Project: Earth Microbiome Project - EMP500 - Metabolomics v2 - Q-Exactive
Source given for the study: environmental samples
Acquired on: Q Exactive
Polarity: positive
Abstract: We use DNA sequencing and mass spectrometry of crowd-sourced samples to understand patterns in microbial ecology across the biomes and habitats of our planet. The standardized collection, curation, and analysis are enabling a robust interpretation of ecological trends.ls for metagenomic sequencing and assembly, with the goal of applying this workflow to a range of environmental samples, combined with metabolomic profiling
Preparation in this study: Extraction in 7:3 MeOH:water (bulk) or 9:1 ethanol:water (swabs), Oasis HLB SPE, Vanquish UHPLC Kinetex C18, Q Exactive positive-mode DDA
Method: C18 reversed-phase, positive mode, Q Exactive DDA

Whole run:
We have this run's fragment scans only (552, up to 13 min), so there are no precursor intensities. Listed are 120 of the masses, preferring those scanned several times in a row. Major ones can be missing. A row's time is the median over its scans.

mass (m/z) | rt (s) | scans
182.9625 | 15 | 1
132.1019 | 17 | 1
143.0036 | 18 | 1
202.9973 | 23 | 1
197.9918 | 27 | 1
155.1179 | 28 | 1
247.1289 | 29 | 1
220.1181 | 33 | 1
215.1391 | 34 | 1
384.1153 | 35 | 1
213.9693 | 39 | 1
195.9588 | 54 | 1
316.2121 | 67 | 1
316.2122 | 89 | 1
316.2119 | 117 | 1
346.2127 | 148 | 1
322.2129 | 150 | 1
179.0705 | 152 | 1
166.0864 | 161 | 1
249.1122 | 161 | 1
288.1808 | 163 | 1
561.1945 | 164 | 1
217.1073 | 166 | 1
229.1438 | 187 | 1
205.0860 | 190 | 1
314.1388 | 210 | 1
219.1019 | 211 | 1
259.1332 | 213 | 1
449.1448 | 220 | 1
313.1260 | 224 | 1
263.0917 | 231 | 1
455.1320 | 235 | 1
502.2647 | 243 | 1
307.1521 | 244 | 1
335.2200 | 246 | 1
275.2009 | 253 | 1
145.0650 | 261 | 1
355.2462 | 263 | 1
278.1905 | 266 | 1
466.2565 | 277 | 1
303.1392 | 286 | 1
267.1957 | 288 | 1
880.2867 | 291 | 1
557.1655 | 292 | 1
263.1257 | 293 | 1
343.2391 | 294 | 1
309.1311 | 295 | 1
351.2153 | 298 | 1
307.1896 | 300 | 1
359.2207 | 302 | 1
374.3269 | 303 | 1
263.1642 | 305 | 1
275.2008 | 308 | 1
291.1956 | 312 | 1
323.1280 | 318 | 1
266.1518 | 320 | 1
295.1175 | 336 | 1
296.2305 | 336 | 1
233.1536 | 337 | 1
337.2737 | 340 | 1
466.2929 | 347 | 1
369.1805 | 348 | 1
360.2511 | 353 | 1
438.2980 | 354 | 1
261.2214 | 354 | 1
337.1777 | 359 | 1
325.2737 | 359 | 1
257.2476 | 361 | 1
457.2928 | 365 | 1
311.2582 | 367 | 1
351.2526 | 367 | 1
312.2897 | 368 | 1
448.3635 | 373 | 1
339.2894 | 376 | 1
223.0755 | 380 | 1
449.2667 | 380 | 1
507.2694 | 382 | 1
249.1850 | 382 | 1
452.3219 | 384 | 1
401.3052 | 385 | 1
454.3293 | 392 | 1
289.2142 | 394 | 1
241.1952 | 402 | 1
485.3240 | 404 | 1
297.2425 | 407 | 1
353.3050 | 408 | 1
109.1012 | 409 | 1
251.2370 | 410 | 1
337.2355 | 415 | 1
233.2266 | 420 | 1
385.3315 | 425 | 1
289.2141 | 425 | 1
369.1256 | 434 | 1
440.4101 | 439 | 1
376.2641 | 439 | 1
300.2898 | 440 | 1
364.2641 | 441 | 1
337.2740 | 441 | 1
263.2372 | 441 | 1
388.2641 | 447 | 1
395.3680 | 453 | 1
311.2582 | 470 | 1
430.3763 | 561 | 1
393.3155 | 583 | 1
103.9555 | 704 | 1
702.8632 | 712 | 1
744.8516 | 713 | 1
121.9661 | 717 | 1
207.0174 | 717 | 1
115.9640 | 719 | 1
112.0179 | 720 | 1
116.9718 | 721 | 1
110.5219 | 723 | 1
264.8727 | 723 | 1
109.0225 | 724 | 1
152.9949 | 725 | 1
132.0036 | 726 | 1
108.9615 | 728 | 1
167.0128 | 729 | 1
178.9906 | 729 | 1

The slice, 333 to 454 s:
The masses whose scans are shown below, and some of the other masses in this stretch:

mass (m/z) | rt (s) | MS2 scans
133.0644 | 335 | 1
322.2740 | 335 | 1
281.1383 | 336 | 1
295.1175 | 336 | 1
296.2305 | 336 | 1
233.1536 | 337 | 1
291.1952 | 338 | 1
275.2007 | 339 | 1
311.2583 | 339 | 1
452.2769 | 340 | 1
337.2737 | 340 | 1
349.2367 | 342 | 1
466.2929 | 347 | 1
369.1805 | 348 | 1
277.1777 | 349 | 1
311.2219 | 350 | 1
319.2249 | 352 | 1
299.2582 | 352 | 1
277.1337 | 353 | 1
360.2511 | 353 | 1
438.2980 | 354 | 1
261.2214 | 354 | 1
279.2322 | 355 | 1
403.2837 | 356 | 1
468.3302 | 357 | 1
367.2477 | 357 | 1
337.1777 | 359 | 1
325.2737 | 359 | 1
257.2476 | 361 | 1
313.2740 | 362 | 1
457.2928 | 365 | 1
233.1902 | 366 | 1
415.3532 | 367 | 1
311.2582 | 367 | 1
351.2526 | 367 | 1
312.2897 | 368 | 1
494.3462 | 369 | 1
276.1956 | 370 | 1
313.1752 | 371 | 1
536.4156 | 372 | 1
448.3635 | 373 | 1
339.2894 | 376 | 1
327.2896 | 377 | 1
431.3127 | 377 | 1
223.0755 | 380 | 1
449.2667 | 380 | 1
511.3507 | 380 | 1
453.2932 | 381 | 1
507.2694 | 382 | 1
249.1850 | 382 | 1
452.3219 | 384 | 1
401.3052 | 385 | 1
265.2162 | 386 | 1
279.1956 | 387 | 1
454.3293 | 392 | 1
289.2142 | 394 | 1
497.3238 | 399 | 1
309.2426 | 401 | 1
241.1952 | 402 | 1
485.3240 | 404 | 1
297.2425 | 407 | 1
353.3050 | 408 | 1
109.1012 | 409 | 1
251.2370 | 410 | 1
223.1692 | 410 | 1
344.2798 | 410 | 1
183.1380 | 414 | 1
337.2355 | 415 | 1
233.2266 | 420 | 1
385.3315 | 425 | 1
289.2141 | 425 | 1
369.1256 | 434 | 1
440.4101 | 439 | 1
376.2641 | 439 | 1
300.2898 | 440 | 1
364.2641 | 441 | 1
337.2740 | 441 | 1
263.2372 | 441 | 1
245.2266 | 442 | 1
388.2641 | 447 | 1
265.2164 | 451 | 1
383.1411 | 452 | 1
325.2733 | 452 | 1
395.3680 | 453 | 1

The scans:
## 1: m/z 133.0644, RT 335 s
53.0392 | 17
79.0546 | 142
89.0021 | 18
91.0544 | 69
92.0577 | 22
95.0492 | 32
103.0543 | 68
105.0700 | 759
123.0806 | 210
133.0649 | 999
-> The ion is C9H9O+. Estimated probability 1.00. Class: Benzene and substituted derivatives.
Fragment ions:
- m/z 79.0546 C6H7+
- m/z 91.0544 C7H7+
- m/z 95.0492 C6H7O+
- m/z 103.0543 C8H7+
- m/z 105.0700 C8H9+
- m/z 133.0649 C9H9O+ precursor

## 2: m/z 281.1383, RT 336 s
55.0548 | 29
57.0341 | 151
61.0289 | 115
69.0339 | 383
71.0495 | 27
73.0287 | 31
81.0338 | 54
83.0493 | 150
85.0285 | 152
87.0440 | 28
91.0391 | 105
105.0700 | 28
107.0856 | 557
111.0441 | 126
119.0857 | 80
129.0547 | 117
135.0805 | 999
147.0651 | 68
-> The ion is C15H21O5+. Estimated probability 1.00.
Possible structures for C15H22O6 [M+H-H2O]+ (probability):
- Cc1ccc(C2OC(CO)C(O)C(C(O)CO)O2)cc1C 0.27
- Cc1ccc(C2OCC(O)C(C(O)C(O)CO)O2)cc1C 0.09
- Cc1ccc(C2OCC(O)C(C(O)C(O)CO)O2)c(C)c1 0.07
- other 0.57
Fragment ions:
- m/z 57.0341 C3H5O+
- m/z 61.0289 C2H5O2+
- m/z 69.0339 C4H5O+
- m/z 81.0338 C5H5O+
- m/z 83.0493 C5H7O+
- m/z 85.0285 C4H5O2+
- m/z 91.0391 C3H7O3+
- m/z 107.0856 C8H11+
- m/z 111.0441 C6H7O2+
- m/z 119.0857 C9H11+
- m/z 129.0547 C6H9O3+
- m/z 135.0805 C9H11O+
- m/z 147.0651 C6H11O4+

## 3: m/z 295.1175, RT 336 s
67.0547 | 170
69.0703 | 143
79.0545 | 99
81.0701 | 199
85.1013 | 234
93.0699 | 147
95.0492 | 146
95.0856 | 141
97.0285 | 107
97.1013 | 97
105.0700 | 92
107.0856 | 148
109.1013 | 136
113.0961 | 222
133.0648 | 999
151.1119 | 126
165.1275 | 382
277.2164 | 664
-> The ion is C15H19O6+. Estimated probability 0.95.
Fragment ions:
- m/z 67.0547 C5H7+
- m/z 69.0703 C5H9+
- m/z 79.0545 C6H7+
- m/z 81.0701 C6H9+
- m/z 85.1013 C6H13+
- m/z 93.0699 C7H9+
- m/z 95.0492 C6H7O+
- m/z 95.0856 C7H11+
- m/z 97.0285 C5H5O2+
- m/z 97.1013 C7H13+
- m/z 105.0700 C8H9+
- m/z 107.0856 C8H11+
- m/z 109.1013 C8H13+
- m/z 113.0961 C7H13O+
- m/z 133.0648 C9H9O+
- m/z 151.1119 C10H15O+
- m/z 165.1275 C11H17O+

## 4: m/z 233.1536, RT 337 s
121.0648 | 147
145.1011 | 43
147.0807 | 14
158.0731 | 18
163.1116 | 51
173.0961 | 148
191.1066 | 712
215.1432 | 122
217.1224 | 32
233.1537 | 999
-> The ion is C15H21O2+. Estimated probability 1.00.
Fragment ions:
- m/z 121.0648 C8H9O+
- m/z 145.1011 C11H13+
- m/z 163.1116 C11H15O+
- m/z 173.0961 C12H13O+
- m/z 191.1066 C12H15O2+
- m/z 215.1432 C15H19O+
- m/z 217.1224 C14H17O2+
- m/z 233.1537 C15H21O2+ precursor

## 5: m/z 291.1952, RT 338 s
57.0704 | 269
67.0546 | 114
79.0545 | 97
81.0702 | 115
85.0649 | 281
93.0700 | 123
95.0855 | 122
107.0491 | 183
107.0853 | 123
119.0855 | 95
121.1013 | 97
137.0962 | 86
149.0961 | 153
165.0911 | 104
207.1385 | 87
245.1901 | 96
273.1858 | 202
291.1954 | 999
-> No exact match. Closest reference: FA 18:4 ([M+H]+ 277.2162), shifted by +13.9793 (+O -H2). Likely C18H26O3, observed as [M+H]+. Likely change: CH2 oxidized to a carbonyl. The formula is firmer than the structure.
Fragment ions:
- m/z 57.0704 C4H9+
- m/z 67.0546 C5H7+
- m/z 79.0545 C6H7+
- m/z 81.0702 C6H9+
- m/z 85.0649 C5H9O+
- m/z 93.0700 C7H9+
- m/z 95.0855 C7H11+
- m/z 107.0491 C7H7O+
- m/z 107.0853 C8H11+
- m/z 119.0855 C9H11+
- m/z 121.1013 C9H13+
- m/z 137.0962 C9H13O+
- m/z 149.0961 C10H13O+
- m/z 165.0911 C10H13O2+
- m/z 207.1385 C13H19O2+
- m/z 273.1858 C18H25O2+
- m/z 291.1954 C18H27O3+ precursor

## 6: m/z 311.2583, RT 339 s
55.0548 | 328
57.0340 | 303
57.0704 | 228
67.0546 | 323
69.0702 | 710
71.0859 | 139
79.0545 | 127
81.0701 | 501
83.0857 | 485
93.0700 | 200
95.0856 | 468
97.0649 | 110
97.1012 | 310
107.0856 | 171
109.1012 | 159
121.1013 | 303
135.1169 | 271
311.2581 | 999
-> The ion is C19H35O3+. Estimated probability 1.00. Class: Glycerolipids. May be an in-source fragment.
Fragment ions:
- m/z 55.0548 C4H7+
- m/z 57.0340 C3H5O+
- m/z 57.0704 C4H9+
- m/z 67.0546 C5H7+
- m/z 69.0702 C5H9+
- m/z 71.0859 C5H11+
- m/z 79.0545 C6H7+
- m/z 81.0701 C6H9+
- m/z 83.0857 C6H11+
- m/z 93.0700 C7H9+
- m/z 95.0856 C7H11+
- m/z 97.0649 C6H9O+
- m/z 97.1012 C7H13+
- m/z 107.0856 C8H11+
- m/z 109.1012 C8H13+
- m/z 121.1013 C9H13+
- m/z 135.1169 C10H15+
- m/z 311.2581 C19H35O3+ precursor

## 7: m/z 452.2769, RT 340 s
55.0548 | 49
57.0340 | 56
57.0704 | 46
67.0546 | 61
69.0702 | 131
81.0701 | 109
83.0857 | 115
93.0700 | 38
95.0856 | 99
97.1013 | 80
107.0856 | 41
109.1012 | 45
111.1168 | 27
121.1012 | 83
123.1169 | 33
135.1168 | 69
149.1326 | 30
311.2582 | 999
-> [M+H]+ of LPE 16:1, C21H42NO7P (rule-based lipid annotation).
Fragment ions:
- m/z 55.0548 C4H7+
- m/z 57.0340 C3H5O+
- m/z 57.0704 C4H9+
- m/z 67.0546 C5H7+
- m/z 69.0702 C5H9+
- m/z 81.0701 C6H9+
- m/z 83.0857 C6H11+
- m/z 95.0856 C7H11+
- m/z 97.1013 C7H13+
- m/z 107.0856 C8H11+
- m/z 109.1012 C8H13+
- m/z 121.1012 C9H13+
- m/z 135.1168 C10H15+
- m/z 311.2582 C19H35O3+

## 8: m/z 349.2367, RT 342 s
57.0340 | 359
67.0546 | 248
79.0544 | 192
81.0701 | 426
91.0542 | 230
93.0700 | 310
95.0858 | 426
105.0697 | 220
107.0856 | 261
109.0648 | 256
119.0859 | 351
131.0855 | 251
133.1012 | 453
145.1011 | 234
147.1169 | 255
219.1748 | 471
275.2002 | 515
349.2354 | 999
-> Ranked ion formulas (unconfirmed): C21H33O4+ 0.51. The first would be C21H32O4 as [M+H]+. If C21H33O4+: assigned product ions: 275.2002 C18H27O2+, 219.1748 C15H23O+, 147.1169 C11H15+, 145.1011 C11H13+, 133.1012 C10H13+, 131.0855 C10H11+, 119.0859 C9H11+, 109.0648 C7H9O+, 107.0856 C8H11+, 105.0697 C8H9+, 95.0858 C7H11+, 93.0700 C7H9+, 91.0542 C7H7+, 81.0701 C6H9+, 79.0544 C6H7+, 67.0546 C5H7+, 57.0340 C3H5O+. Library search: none.

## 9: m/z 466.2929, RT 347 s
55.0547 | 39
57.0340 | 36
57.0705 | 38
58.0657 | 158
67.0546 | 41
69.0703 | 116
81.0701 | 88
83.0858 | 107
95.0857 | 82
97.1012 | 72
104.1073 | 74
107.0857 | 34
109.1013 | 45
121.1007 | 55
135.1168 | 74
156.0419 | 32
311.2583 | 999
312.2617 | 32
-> Lipid LPE 17:1 (C22H44NO7P, [M+H]+); chains and positions are not fixed. Estimated probability 0.94.
Fragment ions:
- m/z 58.0657 C3H8N+
- m/z 67.0546 C5H7+
- m/z 69.0703 C5H9+
- m/z 81.0701 C6H9+
- m/z 83.0858 C6H11+
- m/z 95.0857 C7H11+
- m/z 97.1012 C7H13+
- m/z 104.1073 C5H14NO+
- m/z 109.1013 C8H13+
- m/z 121.1007 C9H13+
- m/z 135.1168 C10H15+
- m/z 311.2583 C19H35O3+

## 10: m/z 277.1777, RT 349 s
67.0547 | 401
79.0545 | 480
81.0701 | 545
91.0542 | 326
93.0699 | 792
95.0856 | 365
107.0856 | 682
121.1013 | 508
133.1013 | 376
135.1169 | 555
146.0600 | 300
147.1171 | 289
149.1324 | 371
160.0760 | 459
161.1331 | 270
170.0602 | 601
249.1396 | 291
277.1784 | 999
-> Tentative composition C15H26NaO3+. A better scan would help confirm this. Estimated probability 0.71.
Fragment ions:
- m/z 67.0547 C5H7+
- m/z 79.0545 C6H7+
- m/z 81.0701 C6H9+
- m/z 91.0542 C7H7+
- m/z 93.0699 C7H9+
- m/z 95.0856 C7H11+
- m/z 107.0856 C8H11+
- m/z 121.1013 C9H13+
- m/z 133.1013 C10H13+
- m/z 135.1169 C10H15+
- m/z 147.1171 C11H15+
- m/z 149.1324 C11H17+
- m/z 161.1331 C12H17+
- m/z 277.1784 C15H26NaO3+ precursor

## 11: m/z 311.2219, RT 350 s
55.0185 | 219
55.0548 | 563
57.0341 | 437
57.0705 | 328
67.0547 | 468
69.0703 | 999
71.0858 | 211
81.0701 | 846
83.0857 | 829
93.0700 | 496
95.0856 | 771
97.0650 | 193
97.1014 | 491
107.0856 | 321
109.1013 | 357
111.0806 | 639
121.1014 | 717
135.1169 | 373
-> The ion is C18H31O4+. Estimated probability 1.00.
Fragment ions:
- m/z 55.0185 C3H3O+
- m/z 55.0548 C4H7+
- m/z 57.0341 C3H5O+
- m/z 57.0705 C4H9+
- m/z 67.0547 C5H7+
- m/z 69.0703 C5H9+
- m/z 71.0858 C5H11+
- m/z 81.0701 C6H9+
- m/z 83.0857 C6H11+
- m/z 93.0700 C7H9+
- m/z 95.0856 C7H11+
- m/z 97.0650 C6H9O+
- m/z 97.1014 C7H13+
- m/z 107.0856 C8H11+
- m/z 109.1013 C8H13+
- m/z 111.0806 C7H11O+
- m/z 121.1014 C9H13+
- m/z 135.1169 C10H15+

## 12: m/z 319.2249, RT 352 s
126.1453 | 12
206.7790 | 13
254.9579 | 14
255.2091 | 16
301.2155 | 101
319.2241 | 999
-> C18H32NaO3+; most likely C18H32O3 as [M+Na]+. No structure assigned.

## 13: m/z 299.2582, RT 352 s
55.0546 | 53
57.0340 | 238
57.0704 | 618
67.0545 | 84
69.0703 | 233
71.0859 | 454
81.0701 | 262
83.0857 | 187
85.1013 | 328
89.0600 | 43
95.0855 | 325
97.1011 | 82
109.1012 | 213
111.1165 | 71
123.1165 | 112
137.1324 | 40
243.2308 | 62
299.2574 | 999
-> Probably MG 15:0, C18H36O4, as [M+H-H2O]+. Estimated probability 0.81.
Fragment ions:
- m/z 55.0546 C4H7+
- m/z 57.0340 C3H5O+
- m/z 57.0704 C4H9+
- m/z 67.0545 C5H7+
- m/z 69.0703 C5H9+
- m/z 71.0859 C5H11+
- m/z 81.0701 C6H9+
- m/z 83.0857 C6H11+
- m/z 85.1013 C6H13+
- m/z 95.0855 C7H11+
- m/z 97.1011 C7H13+
- m/z 109.1012 C8H13+
- m/z 111.1165 C8H15+
- m/z 123.1165 C9H15+
- m/z 137.1324 C10H17+
- m/z 299.2574 C18H35O3+ precursor

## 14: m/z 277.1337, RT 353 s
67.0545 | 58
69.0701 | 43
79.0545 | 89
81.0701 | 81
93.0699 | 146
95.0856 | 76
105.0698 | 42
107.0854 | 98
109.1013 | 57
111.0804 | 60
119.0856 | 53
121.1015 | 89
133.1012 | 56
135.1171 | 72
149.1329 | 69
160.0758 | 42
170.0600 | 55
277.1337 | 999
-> The ion is C18H17N2O+. A better scan would help confirm this. Estimated probability 0.94.
Fragment ions:
- m/z 67.0545 C5H7+
- m/z 69.0701 C5H9+
- m/z 79.0545 C6H7+
- m/z 81.0701 C6H9+
- m/z 93.0699 C7H9+
- m/z 95.0856 C7H11+
- m/z 105.0698 C8H9+
- m/z 107.0854 C8H11+
- m/z 111.0804 C7H11O+
- m/z 119.0856 C9H11+
- m/z 133.1012 C10H13+
- m/z 160.0758 C10H10NO+
- m/z 170.0600 C11H8NO+
- m/z 277.1337 C18H17N2O+ precursor

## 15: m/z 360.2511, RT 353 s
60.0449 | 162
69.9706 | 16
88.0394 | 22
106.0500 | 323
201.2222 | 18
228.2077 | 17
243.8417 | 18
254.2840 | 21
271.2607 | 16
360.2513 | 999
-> Tentative composition C20H35NNaO3+. This ion alone may not settle the call. Estimated probability 0.86.
Fragment ions:
- m/z 60.0449 C2H6NO+
- m/z 88.0394 C3H6NO2+
- m/z 106.0500 C3H8NO3+
- m/z 201.2222 C13H29O+
- m/z 360.2513 C20H35NNaO3+ precursor

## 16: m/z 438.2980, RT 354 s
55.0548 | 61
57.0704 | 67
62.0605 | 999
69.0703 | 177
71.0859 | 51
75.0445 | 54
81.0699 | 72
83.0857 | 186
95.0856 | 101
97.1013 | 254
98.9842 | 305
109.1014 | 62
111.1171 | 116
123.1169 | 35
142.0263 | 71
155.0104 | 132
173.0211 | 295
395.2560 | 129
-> C21H45NO6P+; most likely C21H44NO6P as [M+H]+. No structure assigned. Estimated probability 0.99. Class: Glycerophospholipids.
Fragment ions:
- m/z 55.0548 C4H7+
- m/z 57.0704 C4H9+
- m/z 62.0605 C2H8NO+
- m/z 69.0703 C5H9+
- m/z 71.0859 C5H11+
- m/z 75.0445 C3H7O2+
- m/z 81.0699 C6H9+
- m/z 83.0857 C6H11+
- m/z 95.0856 C7H11+
- m/z 97.1013 C7H13+
- m/z 98.9842 H4O4P+
- m/z 109.1014 C8H13+
- m/z 111.1171 C8H15+
- m/z 142.0263 C2H9NO4P+
- m/z 155.0104 C3H8O5P+
- m/z 173.0211 C3H10O6P+
- m/z 395.2560 C19H40O6P+

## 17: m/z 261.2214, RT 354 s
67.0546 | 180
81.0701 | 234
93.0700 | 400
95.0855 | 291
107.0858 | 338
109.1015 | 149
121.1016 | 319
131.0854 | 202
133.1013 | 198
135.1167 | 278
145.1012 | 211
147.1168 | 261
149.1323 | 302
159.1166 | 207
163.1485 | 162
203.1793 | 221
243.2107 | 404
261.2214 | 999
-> The ion is C18H29O+. Estimated probability 1.00.
Fragment ions:
- m/z 67.0546 C5H7+
- m/z 81.0701 C6H9+
- m/z 93.0700 C7H9+
- m/z 95.0855 C7H11+
- m/z 107.0858 C8H11+
- m/z 109.1015 C8H13+
- m/z 121.1016 C9H13+
- m/z 131.0854 C10H11+
- m/z 133.1013 C10H13+
- m/z 135.1167 C10H15+
- m/z 145.1012 C11H13+
- m/z 147.1168 C11H15+
- m/z 149.1323 C11H17+
- m/z 159.1166 C12H15+
- m/z 163.1485 C12H19+
- m/z 203.1793 C15H23+
- m/z 243.2107 C18H27+
- m/z 261.2214 C18H29O+ precursor

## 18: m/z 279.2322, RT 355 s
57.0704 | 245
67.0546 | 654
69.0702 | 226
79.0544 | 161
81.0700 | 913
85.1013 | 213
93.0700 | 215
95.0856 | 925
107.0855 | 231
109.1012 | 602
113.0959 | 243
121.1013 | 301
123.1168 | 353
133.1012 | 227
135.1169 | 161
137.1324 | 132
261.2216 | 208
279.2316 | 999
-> The ion is C18H31O2+. Estimated probability 1.00. Class: Fatty Acyls.
Fragment ions:
- m/z 57.0704 C4H9+
- m/z 67.0546 C5H7+
- m/z 69.0702 C5H9+
- m/z 79.0544 C6H7+
- m/z 81.0700 C6H9+
- m/z 85.1013 C6H13+
- m/z 93.0700 C7H9+
- m/z 95.0856 C7H11+
- m/z 107.0855 C8H11+
- m/z 109.1012 C8H13+
- m/z 113.0959 C7H13O+
- m/z 121.1013 C9H13+
- m/z 123.1168 C9H15+
- m/z 133.1012 C10H13+
- m/z 135.1169 C10H15+
- m/z 137.1324 C10H17+
- m/z 261.2216 C18H29O+
- m/z 279.2316 C18H31O2+ precursor

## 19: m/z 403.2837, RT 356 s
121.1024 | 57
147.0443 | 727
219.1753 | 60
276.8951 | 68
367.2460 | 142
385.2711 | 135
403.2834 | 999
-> Ranked ion formulas (unconfirmed): C25H39O4+ 0.66. If C25H39O4+: fragments: 219.1753 C15H23O+, 147.0443 C9H7O2+. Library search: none.

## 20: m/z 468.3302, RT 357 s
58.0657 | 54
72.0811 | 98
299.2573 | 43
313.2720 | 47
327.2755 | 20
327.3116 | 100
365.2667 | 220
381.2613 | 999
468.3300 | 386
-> Tentative composition C24H47NNaO6+. A better scan would help confirm this. Estimated probability 0.71.
Fragment ions:
- m/z 58.0657 C3H8N+
- m/z 72.0811 C4H10N+
- m/z 365.2667 C20H38NaO4+
- m/z 381.2613 C20H38NaO5+
- m/z 468.3300 C24H47NNaO6+ precursor

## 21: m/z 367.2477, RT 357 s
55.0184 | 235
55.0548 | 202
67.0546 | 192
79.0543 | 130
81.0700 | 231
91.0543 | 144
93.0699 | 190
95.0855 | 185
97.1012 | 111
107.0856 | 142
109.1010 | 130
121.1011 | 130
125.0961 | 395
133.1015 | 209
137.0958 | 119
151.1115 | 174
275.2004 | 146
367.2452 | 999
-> Fragments with one fitting formula: 151.1115 C10H15O+, 137.0958 C9H13O+, 133.1015 C10H13+, 125.0961 C8H13O+, 121.1011 C9H13+, 109.1010 C8H13+, 107.0856 C8H11+, 97.1012 C7H13+, 95.0855 C7H11+, 93.0699 C7H9+, 91.0543 C7H7+, 81.0700 C6H9+, 79.0543 C6H7+, 67.0546 C5H7+. Often a marker: 91.0543 (benzyl or tropylium); isomers are possible. Formula: undetermined. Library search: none.

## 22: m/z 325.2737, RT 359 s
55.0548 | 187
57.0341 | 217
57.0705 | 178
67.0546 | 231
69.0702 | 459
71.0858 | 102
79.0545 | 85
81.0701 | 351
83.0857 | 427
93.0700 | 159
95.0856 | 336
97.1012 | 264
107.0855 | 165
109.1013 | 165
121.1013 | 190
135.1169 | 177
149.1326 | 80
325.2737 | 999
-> C20H37O3+; most likely C20H38O4 as [M+H-H2O]+. No structure assigned. Estimated probability 0.91. Class: Glycerolipids.
Fragment ions:
- m/z 55.0548 C4H7+
- m/z 57.0341 C3H5O+
- m/z 57.0705 C4H9+
- m/z 67.0546 C5H7+
- m/z 69.0702 C5H9+
- m/z 71.0858 C5H11+
- m/z 79.0545 C6H7+
- m/z 81.0701 C6H9+
- m/z 83.0857 C6H11+
- m/z 93.0700 C7H9+
- m/z 95.0856 C7H11+
- m/z 97.1012 C7H13+
- m/z 107.0855 C8H11+
- m/z 109.1013 C8H13+
- m/z 121.1013 C9H13+
- m/z 135.1169 C10H15+
- m/z 149.1326 C11H17+
- m/z 325.2737 C20H37O3+ precursor

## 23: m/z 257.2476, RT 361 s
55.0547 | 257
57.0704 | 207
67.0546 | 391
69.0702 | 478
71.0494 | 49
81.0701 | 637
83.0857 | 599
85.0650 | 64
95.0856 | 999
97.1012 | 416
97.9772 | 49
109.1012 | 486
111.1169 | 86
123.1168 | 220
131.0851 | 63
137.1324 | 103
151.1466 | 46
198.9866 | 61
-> The ion is C16H33O2+. Estimated probability 1.00. Class: Fatty Acyls.
Possible structures for C16H32O2 [M+H]+ (probability):
- 16-hydroxyhexadecan-2-one, CC(=O)CCCCCCCCCCCCCCO 0.09
- OCCCCCCC=CCCCCCCCCO (in silico) 0.08
- other 0.83
Fragment ions:
- m/z 55.0547 C4H7+
- m/z 57.0704 C4H9+
- m/z 67.0546 C5H7+
- m/z 69.0702 C5H9+
- m/z 71.0494 C4H7O+
- m/z 81.0701 C6H9+
- m/z 83.0857 C6H11+
- m/z 85.0650 C5H9O+
- m/z 95.0856 C7H11+
- m/z 97.1012 C7H13+
- m/z 109.1012 C8H13+
- m/z 111.1169 C8H15+
- m/z 123.1168 C9H15+
- m/z 137.1324 C10H17+

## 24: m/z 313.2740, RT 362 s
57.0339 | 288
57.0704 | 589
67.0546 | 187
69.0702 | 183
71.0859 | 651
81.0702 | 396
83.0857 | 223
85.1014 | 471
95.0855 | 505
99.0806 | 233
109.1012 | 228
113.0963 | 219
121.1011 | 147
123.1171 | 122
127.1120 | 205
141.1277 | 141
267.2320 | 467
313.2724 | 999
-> Probably MG 16:0, C19H38O4, as [M+H-H2O]+. Estimated probability 0.80.
Fragment ions:
- m/z 57.0339 C3H5O+
- m/z 57.0704 C4H9+
- m/z 67.0546 C5H7+
- m/z 69.0702 C5H9+
- m/z 71.0859 C5H11+
- m/z 81.0702 C6H9+
- m/z 83.0857 C6H11+
- m/z 85.1014 C6H13+
- m/z 95.0855 C7H11+
- m/z 99.0806 C6H11O+
- m/z 109.1012 C8H13+
- m/z 113.0963 C7H13O+
- m/z 121.1011 C9H13+
- m/z 123.1171 C9H15+
- m/z 127.1120 C8H15O+
- m/z 141.1277 C9H17O+
- m/z 267.2320 C17H31O2+
- m/z 313.2724 C19H37O3+ precursor

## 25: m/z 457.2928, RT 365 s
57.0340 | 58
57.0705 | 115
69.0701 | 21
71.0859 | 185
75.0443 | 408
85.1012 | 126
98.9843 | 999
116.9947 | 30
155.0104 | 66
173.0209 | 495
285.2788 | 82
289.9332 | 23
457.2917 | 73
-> Probably LPG O-15:0, C21H45O8P, as [M+H]+. Estimated probability 0.76.
Fragment ions:
- m/z 57.0340 C3H5O+
- m/z 57.0705 C4H9+
- m/z 71.0859 C5H11+
- m/z 75.0443 C3H7O2+
- m/z 85.1012 C6H13+
- m/z 98.9843 H4O4P+
- m/z 155.0104 C3H8O5P+
- m/z 173.0209 C3H10O6P+
- m/z 285.2788 C18H37O2+
- m/z 457.2917 C21H46O8P+ precursor

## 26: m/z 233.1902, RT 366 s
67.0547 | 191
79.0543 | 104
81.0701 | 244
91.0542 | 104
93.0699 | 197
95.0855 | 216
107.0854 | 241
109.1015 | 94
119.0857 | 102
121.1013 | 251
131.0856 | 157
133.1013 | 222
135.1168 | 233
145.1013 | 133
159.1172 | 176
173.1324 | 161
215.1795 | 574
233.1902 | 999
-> The ion is C16H25O+. Estimated probability 1.00.
Fragment ions:
- m/z 67.0547 C5H7+
- m/z 79.0543 C6H7+
- m/z 81.0701 C6H9+
- m/z 91.0542 C7H7+
- m/z 93.0699 C7H9+
- m/z 95.0855 C7H11+
- m/z 107.0854 C8H11+
- m/z 109.1015 C8H13+
- m/z 119.0857 C9H11+
- m/z 121.1013 C9H13+
- m/z 131.0856 C10H11+
- m/z 133.1013 C10H13+
- m/z 135.1168 C10H15+
- m/z 145.1013 C11H13+
- m/z 159.1172 C12H15+
- m/z 173.1324 C13H17+
- m/z 215.1795 C16H23+
- m/z 233.1902 C16H25O+ precursor

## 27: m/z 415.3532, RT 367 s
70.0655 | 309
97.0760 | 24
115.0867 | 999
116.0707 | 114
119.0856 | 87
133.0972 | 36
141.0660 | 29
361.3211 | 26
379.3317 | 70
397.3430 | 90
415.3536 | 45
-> C23H47N2O4+; most likely C23H46N2O4 as [M+H]+. No structure assigned. Estimated probability 1.00. Class: Carboxylic acids and derivatives.
Possible structures for C23H46N2O4 [M+H]+ (probability):
- 3-hydroxyoctadecanoyl ornithine, CCCCCCCCCCCCCCCC(O)CC(=O)NC(CCCN)C(=O)O 0.19
- other 0.81
Fragment ions:
- m/z 70.0655 C4H8N+
- m/z 115.0867 C5H11N2O+
- m/z 116.0707 C5H10NO2+
- m/z 119.0856 C9H11+
- m/z 379.3317 C23H43N2O2+
- m/z 397.3430 C23H45N2O3+
- m/z 415.3536 C23H47N2O4+ precursor

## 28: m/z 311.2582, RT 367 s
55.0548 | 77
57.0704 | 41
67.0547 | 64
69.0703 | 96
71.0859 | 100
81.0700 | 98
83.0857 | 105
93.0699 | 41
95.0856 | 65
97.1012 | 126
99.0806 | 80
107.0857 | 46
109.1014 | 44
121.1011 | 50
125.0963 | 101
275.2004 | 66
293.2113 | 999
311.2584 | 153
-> The ion is C19H35O3+. Some main peaks are unassigned, so the spectrum may be mixed.

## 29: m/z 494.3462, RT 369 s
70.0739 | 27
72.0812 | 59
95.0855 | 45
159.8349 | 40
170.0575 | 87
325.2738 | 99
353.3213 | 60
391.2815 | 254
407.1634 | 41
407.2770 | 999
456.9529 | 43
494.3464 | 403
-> Tentative composition C26H49NNaO6+. A better scan would help confirm this. Estimated probability 0.71.
Fragment ions:
- m/z 72.0812 C4H10N+
- m/z 95.0855 C7H11+
- m/z 325.2738 C20H37O3+
- m/z 391.2815 C22H40NaO4+
- m/z 407.2770 C22H40NaO5+
- m/z 494.3464 C26H49NNaO6+ precursor

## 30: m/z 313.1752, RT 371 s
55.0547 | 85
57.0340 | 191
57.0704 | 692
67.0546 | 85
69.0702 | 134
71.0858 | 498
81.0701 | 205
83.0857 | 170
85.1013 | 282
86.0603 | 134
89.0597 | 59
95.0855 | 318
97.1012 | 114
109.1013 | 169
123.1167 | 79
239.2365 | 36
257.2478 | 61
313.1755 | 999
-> Fragments with one fitting formula: 123.1167 C9H15+, 109.1013 C8H13+, 97.1012 C7H13+, 95.0855 C7H11+, 89.0597 C4H9O2+, 86.0603 C4H8NO+, 85.1013 C6H13+, 83.0857 C6H11+, 81.0701 C6H9+, 71.0858 C5H11+, 69.0702 C5H9+, 67.0546 C5H7+, 57.0704 C4H9+, 57.0340 C3H5O+, 55.0547 C4H7+. Ranked ion formulas (unconfirmed): C15H25N2O5+ 0.18. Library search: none.

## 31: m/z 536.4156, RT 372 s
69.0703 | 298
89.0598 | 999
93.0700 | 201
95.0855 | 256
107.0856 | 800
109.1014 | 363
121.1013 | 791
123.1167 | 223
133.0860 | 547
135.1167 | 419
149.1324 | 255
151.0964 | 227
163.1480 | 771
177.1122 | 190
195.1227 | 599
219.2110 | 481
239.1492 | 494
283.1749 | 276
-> C28H58NO8+; most likely C28H54O8 as [M+NH4]+. No structure assigned. Estimated probability 0.76.
Fragment ions:
- m/z 69.0703 C5H9+
- m/z 93.0700 C7H9+
- m/z 95.0855 C7H11+
- m/z 107.0856 C8H11+
- m/z 109.1014 C8H13+
- m/z 121.1013 C9H13+
- m/z 123.1167 C9H15+
- m/z 135.1167 C10H15+
- m/z 149.1324 C11H17+
- m/z 151.0964 C6H15O4+
- m/z 163.1480 C12H19+
- m/z 195.1227 C8H19O5+
- m/z 219.2110 C16H27+
- m/z 239.1492 C10H23O6+
- m/z 283.1749 C12H27O7+

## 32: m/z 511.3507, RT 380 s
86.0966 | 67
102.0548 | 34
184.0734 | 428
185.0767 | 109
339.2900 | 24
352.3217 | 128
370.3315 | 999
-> Neutral losses: C2H8NO4P to 370.3315. Ranked ion formulas (unconfirmed): C24H52N2O7P+ 0.71. The first would be C24H51N2O7P as [M+H]+. If C24H52N2O7P+: peaks explained: 370.3315 C22H44NO3+, 352.3217 C22H42NO2+, 184.0734 C5H15NO4P+, 86.0966 C5H12N+. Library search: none.

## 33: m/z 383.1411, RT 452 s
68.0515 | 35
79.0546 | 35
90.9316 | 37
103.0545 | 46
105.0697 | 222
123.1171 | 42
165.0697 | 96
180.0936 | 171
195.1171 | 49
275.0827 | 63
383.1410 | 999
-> C22H24O4P+; most likely C22H23O4P as [M+H]+. No structure assigned. Estimated probability 0.81.
Possible structures for C22H23O4P [M+H]+ (probability):
- bis(2,4-dimethylphenyl) phenyl phosphate, Cc1ccc(OP(=O)(Oc2ccccc2)Oc2ccc(C)cc2C)c(C)c1 0.38
- [2,6-bis(1-phenylethyl)phenyl] dihydrogen phosphate, CC(c1ccccc1)c1cccc(C(C)c2ccccc2)c1OP(=O)(O)O 0.18
- bis(2,5-dimethylphenyl) phenyl phosphate, Cc1ccc(C)c(OP(=O)(Oc2ccccc2)Oc2cc(C)ccc2C)c1 0.07
- bis(2,6-dimethylphenyl) phenyl phosphate, Cc1cccc(C)c1OP(=O)(Oc1ccccc1)Oc1c(C)cccc1C 0.03
- (2,5-dimethylphenyl) (2,6-dimethylphenyl) phenyl phosphate, Cc1ccc(C)c(OP(=O)(Oc2ccccc2)Oc2c(C)cccc2C)c1 0.03
- other 0.31
Fragment ions:
- m/z 79.0546 C6H7+
- m/z 103.0545 C8H7+
- m/z 105.0697 C8H9+
- m/z 123.1171 C9H15+
- m/z 165.0697 C13H9+
- m/z 180.0936 C14H12+•
- m/z 195.1171 C15H15+
- m/z 275.0827 C15H16O3P+
- m/z 383.1410 C22H24O4P+ precursor

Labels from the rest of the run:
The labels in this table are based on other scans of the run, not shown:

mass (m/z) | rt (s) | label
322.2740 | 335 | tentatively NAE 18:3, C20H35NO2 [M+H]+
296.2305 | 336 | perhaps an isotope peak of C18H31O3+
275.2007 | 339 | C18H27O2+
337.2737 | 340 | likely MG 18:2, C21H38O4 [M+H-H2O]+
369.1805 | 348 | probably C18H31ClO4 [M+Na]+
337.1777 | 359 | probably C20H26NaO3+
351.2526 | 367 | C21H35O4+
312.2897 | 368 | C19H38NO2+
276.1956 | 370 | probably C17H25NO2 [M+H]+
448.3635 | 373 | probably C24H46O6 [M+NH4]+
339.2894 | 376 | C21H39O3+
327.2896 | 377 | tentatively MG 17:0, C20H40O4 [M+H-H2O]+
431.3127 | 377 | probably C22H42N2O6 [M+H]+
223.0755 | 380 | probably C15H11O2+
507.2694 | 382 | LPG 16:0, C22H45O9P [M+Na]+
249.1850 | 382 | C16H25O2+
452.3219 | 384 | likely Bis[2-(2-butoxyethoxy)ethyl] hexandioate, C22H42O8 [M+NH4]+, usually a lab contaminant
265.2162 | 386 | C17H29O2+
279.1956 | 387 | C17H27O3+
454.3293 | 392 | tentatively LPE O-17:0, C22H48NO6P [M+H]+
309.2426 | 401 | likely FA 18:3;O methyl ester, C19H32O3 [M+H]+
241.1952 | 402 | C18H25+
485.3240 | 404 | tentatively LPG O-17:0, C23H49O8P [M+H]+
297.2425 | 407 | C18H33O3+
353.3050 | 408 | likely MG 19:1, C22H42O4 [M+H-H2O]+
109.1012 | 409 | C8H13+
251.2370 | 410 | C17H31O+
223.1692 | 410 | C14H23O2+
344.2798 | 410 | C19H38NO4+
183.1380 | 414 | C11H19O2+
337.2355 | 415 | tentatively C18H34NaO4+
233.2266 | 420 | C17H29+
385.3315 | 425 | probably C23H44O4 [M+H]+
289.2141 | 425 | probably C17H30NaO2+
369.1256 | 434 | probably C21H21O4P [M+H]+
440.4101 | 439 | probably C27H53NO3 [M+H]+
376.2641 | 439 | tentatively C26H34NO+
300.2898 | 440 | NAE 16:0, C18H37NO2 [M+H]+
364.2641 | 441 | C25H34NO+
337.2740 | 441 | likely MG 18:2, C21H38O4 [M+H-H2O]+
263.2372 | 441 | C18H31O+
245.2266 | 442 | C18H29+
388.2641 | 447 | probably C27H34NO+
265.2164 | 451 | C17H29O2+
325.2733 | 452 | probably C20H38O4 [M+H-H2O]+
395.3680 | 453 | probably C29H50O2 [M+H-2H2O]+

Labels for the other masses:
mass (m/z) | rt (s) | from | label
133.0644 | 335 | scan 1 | C9H9O+
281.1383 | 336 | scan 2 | C15H21O5+
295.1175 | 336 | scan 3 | C15H19O6+
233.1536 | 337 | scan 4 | C15H21O2+
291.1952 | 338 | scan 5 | probably C18H26O3 [M+H]+
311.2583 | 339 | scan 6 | C19H35O3+
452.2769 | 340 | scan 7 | LPE 16:1, C21H42NO7P [M+H]+
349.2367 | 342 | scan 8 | unassigned
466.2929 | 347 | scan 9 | LPE 17:1, C22H44NO7P [M+H]+, often an added standard
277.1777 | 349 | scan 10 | tentatively C15H26NaO3+
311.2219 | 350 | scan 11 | C18H31O4+
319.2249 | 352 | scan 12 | probably C18H32O3 [M+Na]+
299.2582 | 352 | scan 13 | likely MG 15:0, C18H36O4 [M+H-H2O]+
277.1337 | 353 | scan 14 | probably C18H17N2O+
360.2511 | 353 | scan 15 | tentatively C20H35NNaO3+
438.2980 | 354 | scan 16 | probably C21H44NO6P [M+H]+
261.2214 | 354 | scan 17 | C18H29O+
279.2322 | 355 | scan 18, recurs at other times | C18H31O2+ (perhaps background, or a peak's tail)
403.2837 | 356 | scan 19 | unassigned
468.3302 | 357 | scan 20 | tentatively C24H47NNaO6+
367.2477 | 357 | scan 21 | unassigned
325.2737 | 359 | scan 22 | probably C20H38O4 [M+H-H2O]+
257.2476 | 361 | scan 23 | C16H33O2+
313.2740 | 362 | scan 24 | likely MG 16:0, C19H38O4 [M+H-H2O]+
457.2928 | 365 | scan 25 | likely LPG O-15:0, C21H45O8P [M+H]+
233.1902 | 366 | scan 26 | C16H25O+
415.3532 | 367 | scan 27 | probably C23H46N2O4 [M+H]+
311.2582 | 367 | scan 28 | probably C19H35O3+ (the spectrum may be mixed)
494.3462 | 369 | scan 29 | tentatively C26H49NNaO6+
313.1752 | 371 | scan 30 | unassigned
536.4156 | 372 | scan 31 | probably C28H54O8 [M+NH4]+
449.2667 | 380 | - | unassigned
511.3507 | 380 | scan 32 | unassigned
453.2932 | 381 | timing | probably [M+Na]+ of the molecule that gives 431.3127 (C22H42N2O6)
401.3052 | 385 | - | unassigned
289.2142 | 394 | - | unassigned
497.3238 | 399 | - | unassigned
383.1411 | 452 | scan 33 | probably C22H23O4P [M+H]+

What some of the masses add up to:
- At 377 s, 2 masses probably come from one molecule, C22H42N2O6: 431.3127 [M+H]+ and 453.2932 [M+Na]+.